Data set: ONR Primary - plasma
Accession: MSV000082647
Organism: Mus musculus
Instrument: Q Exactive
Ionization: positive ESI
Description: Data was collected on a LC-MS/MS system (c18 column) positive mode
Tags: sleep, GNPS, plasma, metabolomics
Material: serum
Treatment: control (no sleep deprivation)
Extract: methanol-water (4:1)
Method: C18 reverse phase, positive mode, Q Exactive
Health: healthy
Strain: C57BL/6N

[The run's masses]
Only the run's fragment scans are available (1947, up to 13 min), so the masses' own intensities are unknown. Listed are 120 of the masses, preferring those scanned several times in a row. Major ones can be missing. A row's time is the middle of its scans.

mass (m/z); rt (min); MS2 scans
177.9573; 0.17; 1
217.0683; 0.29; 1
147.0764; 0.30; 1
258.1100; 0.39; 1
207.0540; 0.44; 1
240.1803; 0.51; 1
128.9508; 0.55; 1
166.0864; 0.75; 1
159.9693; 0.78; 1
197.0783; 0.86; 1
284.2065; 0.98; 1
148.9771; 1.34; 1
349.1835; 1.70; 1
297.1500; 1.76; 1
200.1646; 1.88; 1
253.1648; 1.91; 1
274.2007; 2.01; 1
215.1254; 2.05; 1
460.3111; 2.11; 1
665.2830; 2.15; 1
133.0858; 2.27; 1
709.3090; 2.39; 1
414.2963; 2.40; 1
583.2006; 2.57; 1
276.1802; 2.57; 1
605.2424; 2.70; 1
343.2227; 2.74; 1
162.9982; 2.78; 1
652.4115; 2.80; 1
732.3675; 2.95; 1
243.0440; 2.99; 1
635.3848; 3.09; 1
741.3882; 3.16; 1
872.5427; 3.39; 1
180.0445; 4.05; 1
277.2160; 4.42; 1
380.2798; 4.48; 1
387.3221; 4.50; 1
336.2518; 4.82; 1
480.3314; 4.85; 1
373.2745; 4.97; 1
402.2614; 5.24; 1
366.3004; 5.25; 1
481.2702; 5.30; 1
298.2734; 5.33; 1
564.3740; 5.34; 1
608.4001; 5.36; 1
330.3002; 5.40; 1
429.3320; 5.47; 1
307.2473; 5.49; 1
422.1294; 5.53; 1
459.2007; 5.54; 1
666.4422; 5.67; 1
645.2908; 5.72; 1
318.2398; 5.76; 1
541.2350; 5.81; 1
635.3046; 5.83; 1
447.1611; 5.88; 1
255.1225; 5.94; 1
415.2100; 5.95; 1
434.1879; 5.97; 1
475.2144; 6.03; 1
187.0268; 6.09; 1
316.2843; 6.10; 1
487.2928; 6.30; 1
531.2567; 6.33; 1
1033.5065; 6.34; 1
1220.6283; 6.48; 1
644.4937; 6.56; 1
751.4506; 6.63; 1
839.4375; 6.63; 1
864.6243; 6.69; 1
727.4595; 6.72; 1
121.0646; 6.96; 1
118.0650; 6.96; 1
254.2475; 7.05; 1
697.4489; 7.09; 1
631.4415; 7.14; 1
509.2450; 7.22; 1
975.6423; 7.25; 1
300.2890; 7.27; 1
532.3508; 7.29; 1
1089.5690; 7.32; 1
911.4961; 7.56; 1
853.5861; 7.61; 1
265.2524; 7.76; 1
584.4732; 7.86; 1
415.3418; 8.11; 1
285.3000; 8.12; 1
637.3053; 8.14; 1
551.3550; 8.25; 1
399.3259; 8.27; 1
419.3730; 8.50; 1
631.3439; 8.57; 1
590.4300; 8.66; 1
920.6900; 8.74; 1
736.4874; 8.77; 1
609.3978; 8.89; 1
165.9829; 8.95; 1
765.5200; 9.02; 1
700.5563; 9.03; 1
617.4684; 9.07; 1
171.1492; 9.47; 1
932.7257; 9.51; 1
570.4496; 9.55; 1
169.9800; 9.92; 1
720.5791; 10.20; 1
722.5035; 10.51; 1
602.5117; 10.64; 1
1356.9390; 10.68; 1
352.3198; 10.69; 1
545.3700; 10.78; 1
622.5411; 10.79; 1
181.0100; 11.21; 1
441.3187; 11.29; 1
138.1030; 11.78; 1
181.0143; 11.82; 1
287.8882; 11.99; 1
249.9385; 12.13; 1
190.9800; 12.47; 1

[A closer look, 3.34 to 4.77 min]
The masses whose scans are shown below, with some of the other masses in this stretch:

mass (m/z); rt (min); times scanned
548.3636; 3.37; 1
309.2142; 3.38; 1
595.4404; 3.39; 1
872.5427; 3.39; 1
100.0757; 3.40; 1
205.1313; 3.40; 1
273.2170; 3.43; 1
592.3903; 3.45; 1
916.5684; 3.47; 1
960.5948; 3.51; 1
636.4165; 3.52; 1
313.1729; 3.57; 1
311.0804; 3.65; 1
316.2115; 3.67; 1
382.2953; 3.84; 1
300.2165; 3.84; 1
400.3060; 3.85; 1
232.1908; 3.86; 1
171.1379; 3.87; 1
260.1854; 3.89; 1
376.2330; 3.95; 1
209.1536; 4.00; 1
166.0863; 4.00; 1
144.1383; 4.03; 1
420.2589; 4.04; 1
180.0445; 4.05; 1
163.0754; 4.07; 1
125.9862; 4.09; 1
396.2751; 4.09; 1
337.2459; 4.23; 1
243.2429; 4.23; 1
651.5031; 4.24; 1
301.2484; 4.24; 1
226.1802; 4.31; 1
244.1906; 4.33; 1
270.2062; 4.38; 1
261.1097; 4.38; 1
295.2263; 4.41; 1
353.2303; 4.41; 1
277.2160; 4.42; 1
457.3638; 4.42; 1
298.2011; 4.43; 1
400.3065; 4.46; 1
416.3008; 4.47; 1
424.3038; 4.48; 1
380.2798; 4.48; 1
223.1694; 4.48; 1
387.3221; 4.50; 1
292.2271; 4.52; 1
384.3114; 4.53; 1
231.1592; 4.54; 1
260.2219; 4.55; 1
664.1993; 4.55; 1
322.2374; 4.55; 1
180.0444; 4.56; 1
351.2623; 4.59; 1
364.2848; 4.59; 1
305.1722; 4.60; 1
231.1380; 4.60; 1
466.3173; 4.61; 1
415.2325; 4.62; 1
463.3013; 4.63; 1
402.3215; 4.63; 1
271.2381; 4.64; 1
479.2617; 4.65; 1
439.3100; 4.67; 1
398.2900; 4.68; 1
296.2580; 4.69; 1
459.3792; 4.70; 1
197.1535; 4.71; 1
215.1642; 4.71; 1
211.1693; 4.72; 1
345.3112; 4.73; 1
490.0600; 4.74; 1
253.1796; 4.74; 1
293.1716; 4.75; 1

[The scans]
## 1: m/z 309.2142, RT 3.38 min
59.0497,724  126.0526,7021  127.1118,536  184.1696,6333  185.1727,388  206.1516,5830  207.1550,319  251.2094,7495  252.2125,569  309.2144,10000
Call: Likely carboxymethyl-dimethyl-[3-(octanoylamino)propyl]azanium, CCCCCCCC(=O)NCCC[N+](C)(C)CC(=O)[O-] (C15H30N2O3, [M+Na]+). Confidence 0.71.
Peaks: 59.0497: C3H7O+; 126.0526: C4H9NNaO2+; 127.1118: C8H15O+; 184.1696: C11H22NO+; 206.1516: C11H21NNaO+; 251.2094: C13H28N2NaO+ (loss of C2H2O2); 309.2144: C15H30N2NaO3+ (precursor)
Chance of each structure for C15H30N2O3 [M+Na]+: 0.71 carboxymethyl-dimethyl-[3-(octanoylamino)propyl]azanium, CCCCCCCC(=O)NCCC[N+](C)(C)CC(=O)[O-]; 0.29 other

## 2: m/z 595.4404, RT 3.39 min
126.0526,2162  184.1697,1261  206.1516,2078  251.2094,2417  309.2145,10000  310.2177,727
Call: Comes out with scan 1, and the two masses fit one molecule, C15H30N2O3, as [M+Na]+ there and [2M+Na]+ here. [2M+Na]+ of C15H30N2O3; best candidate, uncertain: carboxymethyl-dimethyl-[3-(octanoylamino)propyl]azanium, CCCCCCCC(=O)NCCC[N+](C)(C)CC(=O)[O-]. Confidence 0.65. Likely class: Carboxylic acids and derivatives. This ion alone may not settle the call.
Peaks: 126.0526: C4H9NNaO2+; 184.1697: C11H22NO+; 206.1516: C11H21NNaO+; 251.2094: C13H28N2NaO+

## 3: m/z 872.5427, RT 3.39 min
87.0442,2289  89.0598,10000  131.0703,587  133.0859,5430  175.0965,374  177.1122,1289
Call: Likely OCCOCCOCCOCCOCCOCCOCCOCCOCCOCCOCCOCCOCCOCCOCCOCCOCCOCCOCCO (C38H78O20, [M+NH4]+). Confidence 0.73.
Peaks: 87.0442: C4H7O2+; 89.0598: C4H9O2+; 131.0703: C6H11O3+; 177.1122: C8H17O4+
Chance of each structure for C38H78O20 [M+NH4]+: 0.73 OCCOCCOCCOCCOCCOCCOCCOCCOCCOCCOCCOCCOCCOCCOCCOCCOCCOCCOCCO; 0.27 other

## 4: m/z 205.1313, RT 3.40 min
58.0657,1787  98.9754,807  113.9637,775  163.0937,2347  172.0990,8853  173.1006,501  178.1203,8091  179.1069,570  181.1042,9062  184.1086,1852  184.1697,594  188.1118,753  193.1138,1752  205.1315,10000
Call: Ion formula C10H18N2NaO+; adduct and structure open. A better scan would help confirm this. Some main peaks are unassigned, so the spectrum may be mixed.

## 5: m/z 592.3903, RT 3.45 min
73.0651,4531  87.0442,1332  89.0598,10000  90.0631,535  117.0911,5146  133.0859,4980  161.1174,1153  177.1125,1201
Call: [M+NH4]+ of C26H54O13; best candidate, uncertain: CCOCCOCCOCCOCCOCCOCCOCCOCCOCCOCCOCCOCCO. Confidence 0.62.
Peaks: 73.0651: C4H9O+; 87.0442: C4H7O2+; 89.0598: C4H9O2+; 117.0911: C6H13O2+; 161.1174: C8H17O3+; 177.1125: C8H17O4+
Chance of each structure for C26H54O13 [M+NH4]+: 0.62 CCOCCOCCOCCOCCOCCOCCOCCOCCOCCOCCOCCOCCO; 0.38 other

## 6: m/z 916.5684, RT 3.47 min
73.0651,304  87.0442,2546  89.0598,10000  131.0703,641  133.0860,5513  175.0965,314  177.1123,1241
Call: Likely OCCOCCOCCOCCOCCOCCOCCOCCOCCOCCOCCOCCOCCOCCOCCOCCOCCOCCOCCOCCO (C40H82O21, [M+NH4]+). Confidence 0.77.
Peaks: 87.0442: C4H7O2+; 89.0598: C4H9O2+; 131.0703: C6H11O3+; 177.1123: C8H17O4+
Chance of each structure for C40H82O21 [M+NH4]+: 0.77 OCCOCCOCCOCCOCCOCCOCCOCCOCCOCCOCCOCCOCCOCCOCCOCCOCCOCCOCCOCCO; 0.23 other

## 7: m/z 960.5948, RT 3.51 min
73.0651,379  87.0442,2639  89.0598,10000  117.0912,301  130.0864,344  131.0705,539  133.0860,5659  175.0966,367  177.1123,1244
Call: Likely OCCOCCOCCOCCOCCOCCOCCOCCOCCOCCOCCOCCOCCOCCOCCOCCOCCOCCOCCOCCOCCO (C42H86O22, [M+NH4]+). Confidence 0.77.
Peaks: 87.0442: C4H7O2+; 89.0598: C4H9O2+; 131.0705: C6H11O3+; 177.1123: C8H17O4+
Chance of each structure for C42H86O22 [M+NH4]+: 0.77 OCCOCCOCCOCCOCCOCCOCCOCCOCCOCCOCCOCCOCCOCCOCCOCCOCCOCCOCCOCCOCCO; 0.23 other

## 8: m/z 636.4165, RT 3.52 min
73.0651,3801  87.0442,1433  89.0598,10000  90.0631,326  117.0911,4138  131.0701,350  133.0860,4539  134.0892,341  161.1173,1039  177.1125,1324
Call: [M+NH4]+ of C28H58O14; best candidate, uncertain: CCOCCOCCOCCOCCOCCOCCOCCOCCOCCOCCOCCOCCOCCO. Confidence 0.68.
Peaks: 73.0651: C4H9O+; 87.0442: C4H7O2+; 89.0598: C4H9O2+; 117.0911: C6H13O2+; 161.1173: C8H17O3+; 177.1125: C8H17O4+
Chance of each structure for C28H58O14 [M+NH4]+: 0.68 CCOCCOCCOCCOCCOCCOCCOCCOCCOCCOCCOCCOCCOCCO; 0.32 other

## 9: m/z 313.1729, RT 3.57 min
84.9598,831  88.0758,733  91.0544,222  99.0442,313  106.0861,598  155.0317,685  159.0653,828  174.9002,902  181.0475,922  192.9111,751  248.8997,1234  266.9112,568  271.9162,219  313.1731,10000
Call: Fragments with one fitting formula: 159.0653 C7H11O4+, 106.0861 C4H12NO2+, 99.0442 C5H7O2+, 91.0544 C7H7+, 88.0758 C4H10NO+. Often a marker: 91.0544 (benzyl or tropylium); isomers are possible. No formula scored well. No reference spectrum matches.

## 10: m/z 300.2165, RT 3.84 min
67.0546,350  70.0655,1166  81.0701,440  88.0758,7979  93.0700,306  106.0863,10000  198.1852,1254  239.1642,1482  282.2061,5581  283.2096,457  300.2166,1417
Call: Tentatively the lipid FA 12:2;O amide of diethanolamine (C16H29NO4, [M+H]+). Confidence 0.55.
Peaks: 70.0655: C4H8N+; 81.0701: C6H9+; 88.0758: C4H10NO+; 106.0863: C4H12NO2+; 198.1852: C12H24NO+; 239.1642: C14H23O3+ (loss of C2H7NO); 282.2061: C16H28NO3+ (loss of H2O); 300.2166: C16H30NO4+ (precursor)

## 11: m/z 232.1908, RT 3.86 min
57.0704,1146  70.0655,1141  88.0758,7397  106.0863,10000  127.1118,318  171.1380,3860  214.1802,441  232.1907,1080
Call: Likely N,N-bis(2-hydroxyethyl)octanamide, CCCCCCCC(=O)N(CCO)CCO (C12H25NO3, [M+H]+). Confidence 0.78.
Peaks: 57.0704: C4H9+; 70.0655: C4H8N+; 88.0758: C4H10NO+; 106.0863: C4H12NO2+; 171.1380: C10H19O2+ (loss of C2H7NO); 214.1802: C12H24NO2+ (loss of H2O); 232.1907: C12H26NO3+ (precursor)
Chance of each structure for C12H25NO3 [M+H]+: 0.78 N,N-bis(2-hydroxyethyl)octanamide, CCCCCCCC(=O)N(CCO)CCO; 0.22 other

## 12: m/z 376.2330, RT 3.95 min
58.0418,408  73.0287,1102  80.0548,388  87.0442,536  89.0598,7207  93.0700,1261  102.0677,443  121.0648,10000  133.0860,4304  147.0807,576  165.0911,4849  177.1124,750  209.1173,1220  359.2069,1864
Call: Likely OCCOCCOCCOCCOCCOCCOc1ccccc1 (C18H30O7, [M+NH4]+). Confidence 0.77. Likely class: Phenol ethers.
Peaks: 73.0287: C3H5O2+; 87.0442: C4H7O2+; 89.0598: C4H9O2+; 93.0700: C7H9+; 121.0648: C8H9O+; 147.0807: C10H11O+; 165.0911: C10H13O2+; 177.1124: C8H17O4+; 359.2069: C18H31O7+ (loss of NH3)
Chance of each structure for C18H30O7 [M+NH4]+: 0.77 OCCOCCOCCOCCOCCOCCOc1ccccc1; 0.23 other

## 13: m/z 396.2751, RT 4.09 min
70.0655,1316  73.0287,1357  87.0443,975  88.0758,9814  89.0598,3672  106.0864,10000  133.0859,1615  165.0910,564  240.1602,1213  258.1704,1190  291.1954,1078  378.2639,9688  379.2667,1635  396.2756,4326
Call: Best ion formula, uncertain: C22H38NO5+. Confidence 0.82.
Peaks: 70.0655: C4H8N+; 73.0287: C3H5O2+; 87.0443: C4H7O2+; 88.0758: C4H10NO+; 106.0864: C4H12NO2+; 165.0910: C10H13O2+; 240.1602: C13H22NO3+; 258.1704: C13H24NO4+; 291.1954: C18H27O3+; 378.2639: C22H36NO4+ (loss of H2O); 396.2756: C22H38NO5+ (precursor)

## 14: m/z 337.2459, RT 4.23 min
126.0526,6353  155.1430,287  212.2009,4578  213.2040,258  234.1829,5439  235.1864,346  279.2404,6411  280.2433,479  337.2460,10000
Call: Likely 2-[3-(decanoylamino)propyl-dimethylazaniumyl]acetate, CCCCCCCCCC(=O)NCCC[N+](C)(C)CC(=O)[O-] (C17H34N2O3, [M+Na]+). Confidence 0.72.
Peaks: 126.0526: C4H9NNaO2+; 155.1430: C10H19O+; 212.2009: C13H26NO+; 234.1829: C13H25NNaO+; 279.2404: C15H32N2NaO+ (loss of C2H2O2); 337.2460: C17H34N2NaO3+ (precursor)
Chance of each structure for C17H34N2O3 [M+Na]+: 0.72 2-[3-(decanoylamino)propyl-dimethylazaniumyl]acetate, CCCCCCCCCC(=O)NCCC[N+](C)(C)CC(=O)[O-]; 0.28 other

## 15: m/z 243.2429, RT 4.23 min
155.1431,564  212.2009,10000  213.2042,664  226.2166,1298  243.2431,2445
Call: Likely formula C14H30N2O ([M+H]+, ion C14H31N2O+). Confidence 0.99.
Peaks: 155.1431: C10H19O+ (loss of C4H12N2); 212.2009: C13H26NO+ (loss of CH5N); 226.2166: C14H28NO+ (loss of NH3); 243.2431: C14H31N2O+ (precursor)
Chance of each structure for C14H30N2O [M+H]+: 0.18 N-[3-(methylamino)propyl]decanamide, CCCCCCCCCC(=O)NCCCNC (in silico); 0.82 other

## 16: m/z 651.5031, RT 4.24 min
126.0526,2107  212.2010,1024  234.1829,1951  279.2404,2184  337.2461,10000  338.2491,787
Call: Elutes with scan 14, and together they fit one molecule, C17H34N2O3, as [M+Na]+ there and [2M+Na]+ here. That would make the ion C34H68N4NaO6+.
Peaks: 126.0526: C4H9NNaO2+; 212.2010: C13H26NO+; 234.1829: C13H25NNaO+; 279.2404: C15H32N2NaO+; 337.2461: C17H34N2NaO3+

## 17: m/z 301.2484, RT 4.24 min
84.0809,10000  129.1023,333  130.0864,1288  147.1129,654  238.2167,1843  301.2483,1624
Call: [M+H]+ of C16H32N2O3; best candidate, uncertain: Lys-C10:0, CCCCCCCCCC(=O)NC(CCCCN)C(=O)O. Confidence 0.51. Likely class: Carboxylic acids and derivatives.
Peaks: 84.0809: C5H10N+; 130.0864: C6H12NO2+; 147.1129: C6H15N2O2+; 238.2167: C15H28NO+ (loss of CH5NO2); 301.2483: C16H33N2O3+ (precursor)
Chance of each structure for C16H32N2O3 [M+H]+: 0.51 Lys-C10:0, CCCCCCCCCC(=O)NC(CCCCN)C(=O)O; 0.04 C10:0 N-Acyl Lysine, CCCCCCCCCC(=O)NCCCCC(N)C(=O)O; 0.45 other

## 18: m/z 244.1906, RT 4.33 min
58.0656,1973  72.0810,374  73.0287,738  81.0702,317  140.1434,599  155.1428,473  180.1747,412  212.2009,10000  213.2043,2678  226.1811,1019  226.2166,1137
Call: Best ion formula, uncertain: C13H26NO3+.

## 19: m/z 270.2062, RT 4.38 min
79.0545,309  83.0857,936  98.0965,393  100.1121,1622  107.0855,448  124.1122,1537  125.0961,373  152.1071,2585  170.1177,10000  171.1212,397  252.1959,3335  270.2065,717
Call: Likely formula C15H27NO3 ([M+H]+, ion C15H28NO3+). Confidence 0.98.
Peaks: 83.0857: C6H11+; 100.1121: C6H14N+; 107.0855: C8H11+; 124.1122: C8H14N+; 152.1071: C9H14NO+; 170.1177: C9H16NO2+; 252.1959: C15H26NO2+ (loss of H2O); 270.2065: C15H28NO3+ (precursor)

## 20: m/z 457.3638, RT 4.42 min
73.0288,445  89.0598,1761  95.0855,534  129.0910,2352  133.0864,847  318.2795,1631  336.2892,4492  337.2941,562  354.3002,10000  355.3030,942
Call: Fragments with one fitting formula: 129.0910 C7H13O2+, 95.0855 C7H11+, 89.0598 C4H9O2+. Often a marker: 89.0598 (polyethylene glycol unit); isomers are possible. Candidate ion formulas, none certain: C25H49N2O5+ 0.43. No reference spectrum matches.

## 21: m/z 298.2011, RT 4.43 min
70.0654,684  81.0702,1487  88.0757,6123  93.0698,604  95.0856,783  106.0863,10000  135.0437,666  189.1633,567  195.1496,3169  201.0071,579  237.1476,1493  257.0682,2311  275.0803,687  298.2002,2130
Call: Likely formula C16H27NO4 ([M+H]+, ion C16H28NO4+). Confidence 0.79.
Peaks: 70.0654: C4H8N+; 81.0702: C6H9+; 88.0757: C4H10NO+; 93.0698: C7H9+; 95.0856: C7H11+; 106.0863: C4H12NO2+; 135.0437: C8H7O2+; 189.1633: C14H21+; 237.1476: C14H21O3+ (loss of C2H7NO); 298.2002: C16H28NO4+ (precursor)

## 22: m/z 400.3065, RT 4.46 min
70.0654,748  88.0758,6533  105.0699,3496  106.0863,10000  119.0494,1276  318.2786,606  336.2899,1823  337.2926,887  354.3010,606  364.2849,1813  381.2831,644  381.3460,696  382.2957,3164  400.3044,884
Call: Likely formula C22H41NO5 ([M+H]+, ion C22H42NO5+). Confidence 0.86.
Peaks: 70.0654: C4H8N+; 88.0758: C4H10NO+; 105.0699: C8H9+; 106.0863: C4H12NO2+; 119.0494: C8H7O+; 318.2786: C21H36NO+; 336.2899: C21H38NO2+ (loss of CH2O2 + H2O); 354.3010: C21H40NO3+ (loss of CH2O2); 364.2849: C22H38NO3+ (loss of 2 H2O); 382.2957: C22H40NO4+ (loss of H2O); 400.3044: C22H42NO5+ (precursor)

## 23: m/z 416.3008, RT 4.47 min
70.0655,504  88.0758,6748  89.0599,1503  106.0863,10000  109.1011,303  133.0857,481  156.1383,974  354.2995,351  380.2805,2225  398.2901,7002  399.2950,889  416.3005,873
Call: Ion formula C22H42NO6+; adduct and structure open. Confidence 0.99.
Peaks: 70.0655: C4H8N+; 88.0758: C4H10NO+; 106.0863: C4H12NO2+; 156.1383: C9H18NO+; 380.2805: C22H38NO4+ (loss of 2 H2O); 398.2901: C22H40NO5+ (loss of H2O); 416.3005: C22H42NO6+ (precursor)

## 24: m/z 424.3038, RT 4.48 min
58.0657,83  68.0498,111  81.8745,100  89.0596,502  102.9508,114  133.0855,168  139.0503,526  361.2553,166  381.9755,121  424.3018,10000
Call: Fragments with one fitting formula: 139.0503 C6H7N2O2+, 89.0596 C4H9O2+, 68.0498 C4H6N+, 58.0657 C3H8N+. Often a marker: 89.0596 (polyethylene glycol unit); isomers are possible. No formula scored well. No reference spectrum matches.

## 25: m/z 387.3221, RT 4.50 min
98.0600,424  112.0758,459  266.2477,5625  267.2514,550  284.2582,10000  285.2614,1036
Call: Likely formula C21H42N2O4 ([M+H]+, ion C21H43N2O4+). Confidence 0.78.
Peaks: 98.0600: C5H8NO+; 112.0758: C6H10NO+; 266.2477: C17H32NO+; 284.2582: C17H34NO2+
Chance of each structure for C21H42N2O4 [M+H]+: 0.07 CCCCCCCCCCCC(O)CC(=O)NCCC[N+](C)(C)CC(=O)[O-] (in silico); 0.03 C[N+](C)(CCCNC(=O)CCCCCCCCCCCCCO)CC(=O)[O-] (in silico); 0.90 other

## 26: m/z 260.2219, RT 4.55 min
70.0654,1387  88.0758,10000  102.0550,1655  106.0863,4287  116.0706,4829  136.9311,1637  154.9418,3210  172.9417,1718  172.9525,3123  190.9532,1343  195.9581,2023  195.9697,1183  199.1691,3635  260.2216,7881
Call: Likely formula C14H29NO3 ([M+H]+, ion C14H30NO3+). Confidence 0.90.
Peaks: 70.0654: C4H8N+; 88.0758: C4H10NO+; 102.0550: C4H8NO2+; 106.0863: C4H12NO2+; 116.0706: C5H10NO2+; 199.1691: C12H23O2+ (loss of C2H7NO); 260.2216: C14H30NO3+ (precursor)
Chance of each structure for C14H29NO3 [M+H]+: 0.41 N,N-bis(2-hydroxyethyl)decanamide, CCCCCCCCCC(=O)N(CCO)CCO; 0.59 other

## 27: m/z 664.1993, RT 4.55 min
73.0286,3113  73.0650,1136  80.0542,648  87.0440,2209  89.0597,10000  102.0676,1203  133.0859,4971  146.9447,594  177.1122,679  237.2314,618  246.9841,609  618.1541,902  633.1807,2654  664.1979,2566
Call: Fragments with one fitting formula: 89.0597 C4H9O2+, 87.0440 C4H7O2+, 73.0650 C4H9O+, 73.0286 C3H5O2+. Often a marker: 89.0597 (polyethylene glycol unit); isomers are possible. Candidate ion formulas, none certain: C32H35NNaO13+ 0.47. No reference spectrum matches.

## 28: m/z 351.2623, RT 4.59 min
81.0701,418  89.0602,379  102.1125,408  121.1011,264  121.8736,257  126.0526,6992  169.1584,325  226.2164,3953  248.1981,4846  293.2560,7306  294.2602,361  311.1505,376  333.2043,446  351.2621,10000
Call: Fragments with one fitting formula: 89.0602 C4H9O2+, 81.0701 C6H9+. No formula scored well. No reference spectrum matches.

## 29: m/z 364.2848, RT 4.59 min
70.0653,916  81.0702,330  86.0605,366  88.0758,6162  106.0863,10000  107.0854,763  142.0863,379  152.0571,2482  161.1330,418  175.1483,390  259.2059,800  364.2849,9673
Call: Best ion formula, uncertain: C22H38NO3+. Confidence 0.79.
Peaks: 70.0653: C4H8N+; 88.0758: C4H10NO+; 106.0863: C4H12NO2+; 107.0854: C8H11+; 161.1330: C12H17+; 259.2059: C18H27O+; 364.2849: C22H38NO3+ (precursor)

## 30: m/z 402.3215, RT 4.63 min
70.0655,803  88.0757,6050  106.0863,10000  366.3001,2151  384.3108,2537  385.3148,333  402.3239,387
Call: Tentatively the lipid FA 18:1;O2 amide of diethanolamine (C22H43NO5, [M+H]+). Confidence 0.63.
Peaks: 70.0655: C4H8N+; 88.0757: C4H10NO+; 106.0863: C4H12NO2+; 366.3001: C22H40NO3+ (loss of 2 H2O); 384.3108: C22H42NO4+ (loss of H2O); 402.3239: C22H44NO5+ (precursor)

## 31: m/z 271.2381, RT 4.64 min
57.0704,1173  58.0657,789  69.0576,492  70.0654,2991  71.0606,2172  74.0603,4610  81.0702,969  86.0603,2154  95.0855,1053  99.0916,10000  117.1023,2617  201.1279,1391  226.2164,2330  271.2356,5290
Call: Best ion formula, uncertain: C15H31N2O2+. This ion alone may not settle the call. Confidence 0.73.
Peaks: 57.0704: C4H9+; 58.0657: C3H8N+; 70.0654: C4H8N+; 71.0606: C3H7N2+; 74.0603: C3H8NO+; 81.0702: C6H9+; 86.0603: C4H8NO+; 95.0855: C7H11+; 99.0916: C5H11N2+; 117.1023: C5H13N2O+; 226.2164: C14H28NO+ (loss of CH3NO); 271.2356: C15H31N2O2+ (precursor)

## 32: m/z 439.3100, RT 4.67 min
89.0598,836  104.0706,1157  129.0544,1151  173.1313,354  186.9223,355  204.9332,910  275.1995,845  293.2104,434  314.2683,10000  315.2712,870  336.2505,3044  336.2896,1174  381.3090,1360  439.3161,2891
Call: Fragments with one fitting formula: 129.0544 C6H9O3+, 104.0706 C4H10NO2+, 89.0598 C4H9O2+. No formula scored well. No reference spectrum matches.

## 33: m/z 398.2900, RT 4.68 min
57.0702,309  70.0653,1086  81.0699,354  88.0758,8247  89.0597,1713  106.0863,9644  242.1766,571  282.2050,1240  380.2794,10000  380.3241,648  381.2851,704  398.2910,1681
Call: Tentatively the lipid FA 18:3;O2 amide of diethanolamine (C22H39NO5, [M+H]+). Confidence 0.68.
Peaks: 70.0653: C4H8N+; 88.0758: C4H10NO+; 106.0863: C4H12NO2+; 380.2794: C22H38NO4+ (loss of H2O); 398.2910: C22H40NO5+ (precursor)

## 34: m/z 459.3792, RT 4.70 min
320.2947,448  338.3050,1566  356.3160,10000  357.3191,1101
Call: Tentatively CCCCCCCCC(O)C(O)CCCCCCCC(=O)NCCC[N+](C)(C)CC(=O)[O-] or a related isomer (C25H50N2O5, [M+H]+). Confidence 0.61.
Peaks: 338.3050: C21H40NO2+; 356.3160: C21H42NO3+

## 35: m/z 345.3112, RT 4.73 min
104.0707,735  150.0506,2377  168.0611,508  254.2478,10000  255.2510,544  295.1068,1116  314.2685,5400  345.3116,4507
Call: Best ion formula, uncertain: C19H41N2O3+. Confidence 0.72.
Peaks: 104.0707: C4H10NO2+; 254.2478: C16H32NO+ (loss of C3H9NO2); 314.2685: C18H36NO3+ (loss of CH5N); 345.3116: C19H41N2O3+ (precursor)

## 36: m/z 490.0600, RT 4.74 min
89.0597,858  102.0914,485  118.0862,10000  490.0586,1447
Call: Fragments with one fitting formula: 118.0862 C5H12NO2+, 89.0597 C4H9O2+. No formula scored well. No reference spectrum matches.

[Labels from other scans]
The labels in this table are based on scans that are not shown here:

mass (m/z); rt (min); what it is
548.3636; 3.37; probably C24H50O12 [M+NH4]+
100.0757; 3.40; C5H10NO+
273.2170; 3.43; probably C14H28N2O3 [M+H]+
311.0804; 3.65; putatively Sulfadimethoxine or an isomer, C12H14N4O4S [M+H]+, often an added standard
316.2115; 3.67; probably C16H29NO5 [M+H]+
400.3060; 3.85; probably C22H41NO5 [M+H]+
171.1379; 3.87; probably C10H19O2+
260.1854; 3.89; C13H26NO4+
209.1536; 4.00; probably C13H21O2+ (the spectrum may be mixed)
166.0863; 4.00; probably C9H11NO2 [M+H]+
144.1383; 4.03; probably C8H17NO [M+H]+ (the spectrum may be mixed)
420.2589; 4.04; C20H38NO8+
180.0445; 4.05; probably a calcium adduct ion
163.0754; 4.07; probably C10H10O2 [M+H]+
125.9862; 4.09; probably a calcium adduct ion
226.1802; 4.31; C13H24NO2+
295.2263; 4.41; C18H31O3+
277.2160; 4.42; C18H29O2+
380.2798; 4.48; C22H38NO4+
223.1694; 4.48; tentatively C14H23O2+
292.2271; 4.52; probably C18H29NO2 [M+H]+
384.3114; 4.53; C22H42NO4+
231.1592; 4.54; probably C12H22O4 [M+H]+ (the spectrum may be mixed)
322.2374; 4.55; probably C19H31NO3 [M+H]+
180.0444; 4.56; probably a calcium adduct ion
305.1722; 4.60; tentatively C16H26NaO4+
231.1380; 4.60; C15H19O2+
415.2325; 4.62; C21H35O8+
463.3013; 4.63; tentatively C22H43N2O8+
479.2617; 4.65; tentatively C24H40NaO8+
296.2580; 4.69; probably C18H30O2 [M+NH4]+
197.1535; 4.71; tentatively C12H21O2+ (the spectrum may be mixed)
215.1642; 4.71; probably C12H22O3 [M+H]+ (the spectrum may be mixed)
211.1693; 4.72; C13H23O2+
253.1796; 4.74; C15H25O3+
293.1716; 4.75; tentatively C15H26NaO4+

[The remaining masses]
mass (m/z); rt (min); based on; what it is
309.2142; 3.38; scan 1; likely carboxymethyl-dimethyl-[3-(octanoylamino)propyl]azanium, C15H30N2O3 [M+Na]+, usually a lab contaminant
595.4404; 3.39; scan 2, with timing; probably [2M+Na]+ of the molecule that gives 309.2142 (C15H30N2O3), usually a lab contaminant
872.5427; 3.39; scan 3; likely OCCOCCOCCOCCOCCOCCOCCOCCOCCOCCOCCOCCOCCOCCOCCOCCOCCOCCOCCO, C38H78O20 [M+NH4]+, usually a lab contaminant
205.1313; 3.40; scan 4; probably C10H18N2NaO+ (the spectrum may be mixed)
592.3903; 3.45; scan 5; tentatively CCOCCOCCOCCOCCOCCOCCOCCOCCOCCOCCOCCOCCO, C26H54O13 [M+NH4]+, usually a lab contaminant
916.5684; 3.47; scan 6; likely OCCOCCOCCOCCOCCOCCOCCOCCOCCOCCOCCOCCOCCOCCOCCOCCOCCOCCOCCOCCO, C40H82O21 [M+NH4]+, usually a lab contaminant
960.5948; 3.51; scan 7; likely OCCOCCOCCOCCOCCOCCOCCOCCOCCOCCOCCOCCOCCOCCOCCOCCOCCOCCOCCOCCOCCO, C42H86O22 [M+NH4]+, usually a lab contaminant
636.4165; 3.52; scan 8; tentatively CCOCCOCCOCCOCCOCCOCCOCCOCCOCCOCCOCCOCCOCCO, C28H58O14 [M+NH4]+, usually a lab contaminant
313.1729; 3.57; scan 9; unknown
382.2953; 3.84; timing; probably [M+H-H2O]+ of the molecule that gives 400.3060 (C22H41NO5)
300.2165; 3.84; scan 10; tentatively FA 12:2;O amide of diethanolamine, C16H29NO4 [M+H]+, usually a lab contaminant
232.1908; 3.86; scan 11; likely N,N-bis(2-hydroxyethyl)octanamide, C12H25NO3 [M+H]+, usually a lab contaminant
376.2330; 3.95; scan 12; likely OCCOCCOCCOCCOCCOCCOc1ccccc1, C18H30O7 [M+NH4]+, usually a lab contaminant
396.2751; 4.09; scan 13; tentatively C22H38NO5+
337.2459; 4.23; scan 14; likely 2-[3-(decanoylamino)propyl-dimethylazaniumyl]acetate, C17H34N2O3 [M+Na]+, usually a lab contaminant
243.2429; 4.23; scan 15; probably C14H30N2O [M+H]+
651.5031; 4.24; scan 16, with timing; probably [2M+Na]+ of the molecule that gives 337.2459 (C17H34N2O3), usually a lab contaminant
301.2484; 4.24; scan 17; tentatively Lys-C10:0, C16H32N2O3 [M+H]+
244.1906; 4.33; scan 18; tentatively C13H26NO3+
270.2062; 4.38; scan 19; probably C15H27NO3 [M+H]+
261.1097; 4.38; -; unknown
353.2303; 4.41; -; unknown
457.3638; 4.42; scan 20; unknown
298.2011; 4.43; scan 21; probably C16H27NO4 [M+H]+
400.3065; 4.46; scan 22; probably C22H41NO5 [M+H]+
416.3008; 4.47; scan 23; C22H42NO6+
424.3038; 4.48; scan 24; unknown
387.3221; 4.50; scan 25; probably C21H42N2O4 [M+H]+
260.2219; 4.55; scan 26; probably C14H29NO3 [M+H]+
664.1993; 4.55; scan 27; unknown
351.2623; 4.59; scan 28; unknown
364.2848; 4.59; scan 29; tentatively C22H38NO3+
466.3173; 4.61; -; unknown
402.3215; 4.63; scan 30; tentatively FA 18:1;O2 amide of diethanolamine, C22H43NO5 [M+H]+, usually a lab contaminant
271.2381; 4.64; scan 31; tentatively C15H31N2O2+
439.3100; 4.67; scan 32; unknown
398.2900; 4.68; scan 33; tentatively FA 18:3;O2 amide of diethanolamine, C22H39NO5 [M+H]+
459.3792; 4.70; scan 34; tentatively CCCCCCCCC(O)C(O)CCCCCCCC(=O)NCCC[N+](C)(C)CC(=O)[O-] or an isomer, C25H50N2O5 [M+H]+
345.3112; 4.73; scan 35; tentatively C19H41N2O3+
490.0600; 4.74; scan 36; unknown

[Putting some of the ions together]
- At 3.38 min, 2 masses probably come from one molecule, likely carboxymethyl-dimethyl-[3-(octanoylamino)propyl]azanium (C15H30N2O3), usually a lab contaminant: 309.2142 [M+Na]+ and 595.4404 [2M+Na]+.
- At 3.85 min, 2 masses probably come from one molecule, C22H41NO5: 400.3060 [M+H]+ and 382.2953 [M+H-H2O]+.
- At 4.23 min, 2 masses probably come from one molecule, likely 2-[3-(decanoylamino)propyl-dimethylazaniumyl]acetate (C17H34N2O3), usually a lab contaminant: 337.2459 [M+Na]+ and 651.5031 [2M+Na]+.